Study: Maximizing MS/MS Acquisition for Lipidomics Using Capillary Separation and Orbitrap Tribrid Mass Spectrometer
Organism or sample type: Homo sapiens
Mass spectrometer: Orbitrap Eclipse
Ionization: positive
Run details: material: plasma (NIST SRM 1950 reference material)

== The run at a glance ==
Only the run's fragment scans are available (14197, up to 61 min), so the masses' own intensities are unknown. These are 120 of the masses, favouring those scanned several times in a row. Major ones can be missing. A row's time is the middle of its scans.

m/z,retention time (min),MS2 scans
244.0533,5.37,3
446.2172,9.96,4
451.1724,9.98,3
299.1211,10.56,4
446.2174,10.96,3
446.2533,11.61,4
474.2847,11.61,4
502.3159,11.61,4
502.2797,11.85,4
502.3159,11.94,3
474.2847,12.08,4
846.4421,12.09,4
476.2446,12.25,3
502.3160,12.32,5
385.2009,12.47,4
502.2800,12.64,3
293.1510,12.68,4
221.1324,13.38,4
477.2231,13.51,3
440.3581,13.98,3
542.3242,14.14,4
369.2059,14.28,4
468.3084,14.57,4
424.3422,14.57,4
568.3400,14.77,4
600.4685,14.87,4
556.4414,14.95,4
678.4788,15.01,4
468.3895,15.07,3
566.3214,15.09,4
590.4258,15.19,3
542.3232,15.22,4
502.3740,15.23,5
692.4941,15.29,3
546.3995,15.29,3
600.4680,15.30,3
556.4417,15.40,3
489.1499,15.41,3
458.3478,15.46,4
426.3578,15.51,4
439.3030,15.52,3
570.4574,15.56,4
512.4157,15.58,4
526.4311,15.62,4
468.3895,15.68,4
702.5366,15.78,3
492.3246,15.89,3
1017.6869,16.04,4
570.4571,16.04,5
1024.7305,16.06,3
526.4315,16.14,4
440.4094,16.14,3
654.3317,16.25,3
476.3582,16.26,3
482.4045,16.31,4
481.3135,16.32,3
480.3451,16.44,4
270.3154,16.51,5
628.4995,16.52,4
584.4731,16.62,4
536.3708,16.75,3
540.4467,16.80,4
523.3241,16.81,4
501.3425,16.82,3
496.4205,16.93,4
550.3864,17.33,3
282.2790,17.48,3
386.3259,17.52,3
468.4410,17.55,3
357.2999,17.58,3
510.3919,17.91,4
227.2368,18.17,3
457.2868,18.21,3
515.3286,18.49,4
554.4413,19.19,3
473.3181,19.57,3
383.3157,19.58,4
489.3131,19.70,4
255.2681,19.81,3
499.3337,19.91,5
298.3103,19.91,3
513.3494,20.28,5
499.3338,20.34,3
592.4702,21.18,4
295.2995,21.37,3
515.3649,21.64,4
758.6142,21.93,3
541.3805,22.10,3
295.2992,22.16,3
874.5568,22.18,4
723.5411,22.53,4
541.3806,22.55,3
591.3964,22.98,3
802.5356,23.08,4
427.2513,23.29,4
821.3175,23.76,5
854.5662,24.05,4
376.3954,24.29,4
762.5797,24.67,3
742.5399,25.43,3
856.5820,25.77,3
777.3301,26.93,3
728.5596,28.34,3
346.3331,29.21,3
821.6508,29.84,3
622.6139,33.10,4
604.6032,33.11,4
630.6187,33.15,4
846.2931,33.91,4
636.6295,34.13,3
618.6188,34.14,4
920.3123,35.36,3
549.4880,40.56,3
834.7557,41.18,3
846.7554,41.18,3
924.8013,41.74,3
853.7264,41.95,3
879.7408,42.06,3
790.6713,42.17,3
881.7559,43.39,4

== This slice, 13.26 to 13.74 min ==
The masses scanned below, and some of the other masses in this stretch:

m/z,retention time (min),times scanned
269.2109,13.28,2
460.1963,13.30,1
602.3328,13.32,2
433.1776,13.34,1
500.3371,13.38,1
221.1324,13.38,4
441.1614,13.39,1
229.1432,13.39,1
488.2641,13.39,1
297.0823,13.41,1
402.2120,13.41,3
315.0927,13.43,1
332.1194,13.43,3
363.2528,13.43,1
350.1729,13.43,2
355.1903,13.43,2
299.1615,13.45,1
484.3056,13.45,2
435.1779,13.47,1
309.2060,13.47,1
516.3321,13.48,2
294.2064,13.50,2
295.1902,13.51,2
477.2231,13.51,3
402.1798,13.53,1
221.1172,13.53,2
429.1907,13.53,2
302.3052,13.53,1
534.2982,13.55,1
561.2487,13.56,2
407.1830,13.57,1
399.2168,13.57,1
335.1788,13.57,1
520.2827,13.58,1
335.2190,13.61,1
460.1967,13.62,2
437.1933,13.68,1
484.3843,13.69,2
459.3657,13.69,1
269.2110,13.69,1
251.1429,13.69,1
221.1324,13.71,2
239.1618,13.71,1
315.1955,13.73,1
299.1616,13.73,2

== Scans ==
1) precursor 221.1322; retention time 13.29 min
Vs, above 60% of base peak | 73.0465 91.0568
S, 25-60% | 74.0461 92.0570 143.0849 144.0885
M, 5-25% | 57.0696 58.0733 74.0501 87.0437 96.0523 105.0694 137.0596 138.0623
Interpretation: Ion formula probably C17H17+. This spectrum alone may not be enough to confirm it. Much of the strong signal is not assigned to this ion.

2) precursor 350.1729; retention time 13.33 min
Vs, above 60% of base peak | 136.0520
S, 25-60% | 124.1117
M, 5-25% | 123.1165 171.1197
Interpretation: Formula candidates: C15H29NO6P+, score 0.23. By mass alone: 124.1117 C8H14N+, 123.1165 C9H15+.

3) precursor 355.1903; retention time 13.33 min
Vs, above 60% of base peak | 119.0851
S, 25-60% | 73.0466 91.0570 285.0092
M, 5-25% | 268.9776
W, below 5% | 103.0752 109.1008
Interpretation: Likely siloxane background ion. Confidence 0.95.

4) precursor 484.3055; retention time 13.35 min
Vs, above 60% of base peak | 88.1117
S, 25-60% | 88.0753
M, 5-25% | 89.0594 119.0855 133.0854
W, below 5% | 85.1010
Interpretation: By mass alone: 133.0854 C6H13O3+, 119.0855 C9H11+, 89.0594 C4H9O2+, 88.1117 C5H14N+, 88.0753 C4H10NO+.

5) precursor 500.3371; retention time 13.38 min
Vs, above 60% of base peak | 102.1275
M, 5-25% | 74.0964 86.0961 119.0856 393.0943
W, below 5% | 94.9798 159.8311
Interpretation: Formula candidates: C30H46NO5+, score 0.82. If C30H46NO5+: fragment formulas: 119.0856 C9H11+, 102.1275 C6H16N+, 86.0961 C5H12N+, 74.0964 C4H12N+.

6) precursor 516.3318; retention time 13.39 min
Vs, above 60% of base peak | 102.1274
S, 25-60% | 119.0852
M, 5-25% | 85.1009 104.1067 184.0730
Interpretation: Precursor ion composition C30H46NO6+; no structure assigned.
Peaks: m/z 85.1009 C6H13+ | m/z 102.1274 C6H16N+ | m/z 104.1067 C5H14NO+ | m/z 119.0852 C9H11+

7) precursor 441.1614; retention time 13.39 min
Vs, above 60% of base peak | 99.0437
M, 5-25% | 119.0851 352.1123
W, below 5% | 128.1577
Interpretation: Formula candidates: C18H25N4O9+, score 0.33. By mass alone: 119.0851 C9H11+, 99.0437 C5H7O2+.

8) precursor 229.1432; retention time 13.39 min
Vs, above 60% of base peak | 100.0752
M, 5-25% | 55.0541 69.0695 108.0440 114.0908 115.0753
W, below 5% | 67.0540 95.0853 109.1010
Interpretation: Ion formula probably C12H21O4+. This ion alone may not settle the call. Much of the strong signal is not assigned to this ion.

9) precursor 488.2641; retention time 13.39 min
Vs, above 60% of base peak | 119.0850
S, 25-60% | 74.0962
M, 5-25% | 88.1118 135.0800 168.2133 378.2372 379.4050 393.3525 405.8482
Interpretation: Formula candidates: C27H38NO7+, score 0.76. If C27H38NO7+: fragment formulas: 135.0800 C9H11O+, 119.0850 C9H11+.

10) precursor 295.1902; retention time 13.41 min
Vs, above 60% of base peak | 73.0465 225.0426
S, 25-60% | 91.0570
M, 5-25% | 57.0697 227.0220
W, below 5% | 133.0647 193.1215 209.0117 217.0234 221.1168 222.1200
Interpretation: Likely siloxane background ion. Confidence 0.95.

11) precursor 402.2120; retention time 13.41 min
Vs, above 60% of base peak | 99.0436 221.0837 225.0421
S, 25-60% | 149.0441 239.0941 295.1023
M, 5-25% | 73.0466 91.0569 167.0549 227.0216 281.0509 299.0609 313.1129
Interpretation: Likely siloxane background ion. Confidence 0.95.

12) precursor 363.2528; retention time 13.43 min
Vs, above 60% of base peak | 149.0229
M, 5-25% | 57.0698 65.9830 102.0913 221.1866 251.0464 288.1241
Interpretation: [M+H]+ of C22H34O4; a weak lead is Diheptyl phthalate, CCCCCCCOC(=O)c1ccccc1C(=O)OCCCCCCC or something close to it. Confidence 0.66.
Peaks: m/z 57.0698 C4H9+ | m/z 149.0229 C8H5O3+
Possible structures for C22H34O4 [M+H]+ (probability): Diheptyl phthalate, CCCCCCCOC(=O)c1ccccc1C(=O)OCCCCCCC 47% | Diisoheptyl phthalate, CC(C)CCCCOC(=O)c1ccccc1C(=O)OCCCCC(C)C 15% | 2-tetradecoxycarbonylbenzoic acid, CCCCCCCCCCCCCCOC(=O)c1ccccc1C(=O)O 4% | 2-(12-methyltridecoxycarbonyl)benzoic acid, CC(C)CCCCCCCCCCCOC(=O)c1ccccc1C(=O)O 3% | Hexyl octyl phthalate, CCCCCCCCOC(=O)c1ccccc1C(=O)OCCCCCC 3% | not listed 28%

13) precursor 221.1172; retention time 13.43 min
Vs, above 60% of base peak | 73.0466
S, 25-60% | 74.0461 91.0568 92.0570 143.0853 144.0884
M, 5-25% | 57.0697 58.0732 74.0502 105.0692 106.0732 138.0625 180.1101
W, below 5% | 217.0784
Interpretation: Ion C13H17O3+, likely [M+H]+ of C13H16O3; structure open. Much of the strong signal is not assigned to this ion.

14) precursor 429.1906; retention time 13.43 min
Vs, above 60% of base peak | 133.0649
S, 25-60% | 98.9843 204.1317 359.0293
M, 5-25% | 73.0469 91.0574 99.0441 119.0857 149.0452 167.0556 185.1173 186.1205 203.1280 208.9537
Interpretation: By mass alone: 167.0556 C6H7N4O2+, 149.0452 C6H5N4O+, 119.0857 C9H11+, 99.0441 C5H7O2+.

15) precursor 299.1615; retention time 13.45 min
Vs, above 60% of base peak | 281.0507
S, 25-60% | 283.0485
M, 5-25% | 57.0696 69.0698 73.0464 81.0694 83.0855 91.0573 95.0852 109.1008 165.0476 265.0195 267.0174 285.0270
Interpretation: Composition C17H24NaO3+; not identified further. This ion alone may not settle the call.

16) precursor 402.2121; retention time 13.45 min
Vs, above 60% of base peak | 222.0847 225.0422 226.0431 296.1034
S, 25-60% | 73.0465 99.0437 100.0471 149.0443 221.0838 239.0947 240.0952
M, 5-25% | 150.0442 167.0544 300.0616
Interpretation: Likely siloxane background ion. This scan alone may not settle the call. Confidence 0.93.

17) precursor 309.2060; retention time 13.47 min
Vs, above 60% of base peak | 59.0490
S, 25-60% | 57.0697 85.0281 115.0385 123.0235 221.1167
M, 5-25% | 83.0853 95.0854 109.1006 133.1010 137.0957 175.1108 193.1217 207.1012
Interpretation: Composition C18H29O4+; not identified further. Confidence 0.94.
Peaks: m/z 57.0697 C4H9+ | m/z 59.0490 C3H7O+ | m/z 83.0853 C6H11+ | m/z 85.0281 C4H5O2+ | m/z 95.0854 C7H11+ | m/z 109.1006 C8H13+ | m/z 115.0385 C5H7O3+ | m/z 133.1010 C10H13+ | m/z 137.0957 C9H13O+ | m/z 175.1108 C12H15O+ | m/z 193.1217 C12H17O2+ | m/z 207.1012 C12H15O3+ | m/z 221.1167 C13H17O3+

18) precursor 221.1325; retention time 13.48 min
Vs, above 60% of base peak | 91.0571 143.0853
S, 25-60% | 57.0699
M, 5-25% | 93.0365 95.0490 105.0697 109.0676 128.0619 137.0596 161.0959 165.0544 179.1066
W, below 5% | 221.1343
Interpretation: Ion formula probably C17H17+. This spectrum alone may not be enough to confirm it. Much of the strong signal is not assigned to this ion.

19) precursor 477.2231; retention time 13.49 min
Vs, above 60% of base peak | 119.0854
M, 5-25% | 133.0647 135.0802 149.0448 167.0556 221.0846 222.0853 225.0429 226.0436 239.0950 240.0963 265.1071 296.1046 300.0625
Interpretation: By mass alone: 167.0556 C6H7N4O2+, 135.0802 C9H11O+, 119.0854 C9H11+.

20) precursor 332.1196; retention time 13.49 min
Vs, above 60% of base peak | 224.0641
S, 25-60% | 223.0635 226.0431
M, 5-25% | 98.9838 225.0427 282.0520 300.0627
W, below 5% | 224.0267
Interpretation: Likely siloxane background ion. This scan alone may not settle the call. Confidence 0.93.

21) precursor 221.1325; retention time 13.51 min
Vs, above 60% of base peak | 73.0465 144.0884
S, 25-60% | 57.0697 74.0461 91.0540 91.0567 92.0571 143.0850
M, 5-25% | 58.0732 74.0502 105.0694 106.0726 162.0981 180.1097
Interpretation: Ion formula probably C17H17+. This spectrum alone may not be enough to confirm it. Much of the strong signal is not assigned to this ion.

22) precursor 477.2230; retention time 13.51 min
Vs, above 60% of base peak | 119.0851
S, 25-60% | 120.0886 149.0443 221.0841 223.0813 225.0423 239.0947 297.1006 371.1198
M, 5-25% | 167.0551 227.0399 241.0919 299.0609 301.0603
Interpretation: By mass alone: 149.0443 C5H9O5+, 119.0851 C9H11+.

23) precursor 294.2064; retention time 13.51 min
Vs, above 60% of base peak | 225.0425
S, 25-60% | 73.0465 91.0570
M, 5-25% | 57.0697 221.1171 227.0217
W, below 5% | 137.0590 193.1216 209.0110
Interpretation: Ion formula probably C17H28NO3+. Much of the strong signal is not assigned to this ion.

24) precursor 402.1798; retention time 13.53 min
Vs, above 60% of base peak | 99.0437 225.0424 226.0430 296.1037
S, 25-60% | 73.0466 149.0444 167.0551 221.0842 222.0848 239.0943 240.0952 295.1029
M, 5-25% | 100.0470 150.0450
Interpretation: By mass alone: 149.0444 C5H9O5+, 99.0437 C5H7O2+.

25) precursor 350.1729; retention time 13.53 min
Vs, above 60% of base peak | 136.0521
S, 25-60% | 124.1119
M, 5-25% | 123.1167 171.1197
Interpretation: By mass alone: 124.1119 C8H14N+, 123.1167 C9H15+.

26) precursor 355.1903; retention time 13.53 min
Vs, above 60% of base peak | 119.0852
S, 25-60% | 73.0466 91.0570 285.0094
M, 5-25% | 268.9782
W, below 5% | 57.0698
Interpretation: Likely siloxane background ion. Confidence 0.95.

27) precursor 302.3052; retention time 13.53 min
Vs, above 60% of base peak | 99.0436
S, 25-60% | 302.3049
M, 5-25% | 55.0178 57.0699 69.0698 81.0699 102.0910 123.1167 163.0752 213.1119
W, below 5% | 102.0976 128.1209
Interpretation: Composition C18H40NO2+; not identified further.

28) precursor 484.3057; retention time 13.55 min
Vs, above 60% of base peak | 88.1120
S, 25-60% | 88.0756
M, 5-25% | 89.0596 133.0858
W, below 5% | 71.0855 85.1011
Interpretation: By mass alone: 133.0858 C6H13O3+, 89.0596 C4H9O2+, 88.1120 C5H14N+, 88.0756 C4H10NO+.

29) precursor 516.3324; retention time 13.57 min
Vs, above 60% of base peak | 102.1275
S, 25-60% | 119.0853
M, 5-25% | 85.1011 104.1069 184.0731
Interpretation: By mass alone: 119.0853 C9H11+, 104.1069 C5H14NO+, 102.1275 C6H16N+, 85.1011 C6H13+.

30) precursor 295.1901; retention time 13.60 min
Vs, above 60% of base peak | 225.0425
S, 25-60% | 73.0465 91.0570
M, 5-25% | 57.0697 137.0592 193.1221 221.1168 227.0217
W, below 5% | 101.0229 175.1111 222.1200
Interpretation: Likely siloxane background ion. Confidence 0.95.

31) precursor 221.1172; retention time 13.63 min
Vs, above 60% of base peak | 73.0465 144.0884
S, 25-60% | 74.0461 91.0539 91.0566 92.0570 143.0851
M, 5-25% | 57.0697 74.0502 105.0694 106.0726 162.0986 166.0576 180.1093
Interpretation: Ion C13H17O3+, likely [M+H]+ of C13H16O3; structure open. Much of the strong signal is not assigned to this ion.

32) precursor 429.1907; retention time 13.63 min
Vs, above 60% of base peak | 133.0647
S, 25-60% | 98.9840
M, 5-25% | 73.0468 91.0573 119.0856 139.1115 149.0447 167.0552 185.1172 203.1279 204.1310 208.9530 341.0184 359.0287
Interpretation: By mass alone: 139.1115 C9H15O+, 119.0856 C9H11+.

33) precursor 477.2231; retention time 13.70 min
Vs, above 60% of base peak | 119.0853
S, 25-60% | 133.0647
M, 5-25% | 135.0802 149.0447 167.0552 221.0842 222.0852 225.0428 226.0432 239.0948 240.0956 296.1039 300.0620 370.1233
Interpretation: By mass alone: 135.0802 C9H11O+, 119.0853 C9H11+.

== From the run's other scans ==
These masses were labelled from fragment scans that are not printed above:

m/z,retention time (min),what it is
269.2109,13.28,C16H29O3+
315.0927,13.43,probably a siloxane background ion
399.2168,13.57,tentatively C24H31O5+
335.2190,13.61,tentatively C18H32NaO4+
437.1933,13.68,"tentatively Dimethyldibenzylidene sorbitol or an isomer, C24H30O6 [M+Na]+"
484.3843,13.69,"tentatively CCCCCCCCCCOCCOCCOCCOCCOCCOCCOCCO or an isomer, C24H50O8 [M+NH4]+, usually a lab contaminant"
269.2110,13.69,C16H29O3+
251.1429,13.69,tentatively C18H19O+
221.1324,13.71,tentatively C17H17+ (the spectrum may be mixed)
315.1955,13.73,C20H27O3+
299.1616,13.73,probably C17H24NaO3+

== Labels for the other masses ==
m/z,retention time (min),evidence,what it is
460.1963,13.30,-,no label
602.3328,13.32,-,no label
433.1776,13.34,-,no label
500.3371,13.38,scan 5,no label
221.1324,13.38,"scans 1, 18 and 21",tentatively C17H17+ (the spectrum may be mixed)
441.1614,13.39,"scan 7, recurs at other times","no label (perhaps background, or a peak's tail)"
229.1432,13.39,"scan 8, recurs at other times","tentatively C12H21O4+ (the spectrum may be mixed) (perhaps background, or a peak's tail)"
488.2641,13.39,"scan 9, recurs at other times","no label (perhaps background, or a peak's tail)"
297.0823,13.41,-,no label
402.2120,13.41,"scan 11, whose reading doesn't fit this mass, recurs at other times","no label (perhaps background, or a peak's tail)"
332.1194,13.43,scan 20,probably a siloxane background ion
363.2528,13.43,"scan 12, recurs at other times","tentatively Diheptyl phthalate or an isomer, C22H34O4 [M+H]+, usually a lab contaminant (perhaps background, or a peak's tail)"
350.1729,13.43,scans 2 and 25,no label
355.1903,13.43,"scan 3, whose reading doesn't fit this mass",no label
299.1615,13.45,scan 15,probably C17H24NaO3+
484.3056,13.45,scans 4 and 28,no label
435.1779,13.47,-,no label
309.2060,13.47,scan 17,C18H29O4+
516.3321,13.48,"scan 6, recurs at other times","C30H46NO6+ (perhaps background, or a peak's tail)"
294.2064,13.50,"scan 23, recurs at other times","tentatively C17H28NO3+ (the spectrum may be mixed) (perhaps background, or a peak's tail)"
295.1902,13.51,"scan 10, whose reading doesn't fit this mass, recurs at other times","no label (perhaps background, or a peak's tail)"
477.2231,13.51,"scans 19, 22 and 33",no label
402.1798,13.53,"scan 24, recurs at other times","no label (perhaps background, or a peak's tail)"
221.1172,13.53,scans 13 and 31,probably C13H16O3 [M+H]+ (the spectrum may be mixed)
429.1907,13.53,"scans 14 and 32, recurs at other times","no label (perhaps background, or a peak's tail)"
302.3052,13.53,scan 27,probably C18H40NO2+
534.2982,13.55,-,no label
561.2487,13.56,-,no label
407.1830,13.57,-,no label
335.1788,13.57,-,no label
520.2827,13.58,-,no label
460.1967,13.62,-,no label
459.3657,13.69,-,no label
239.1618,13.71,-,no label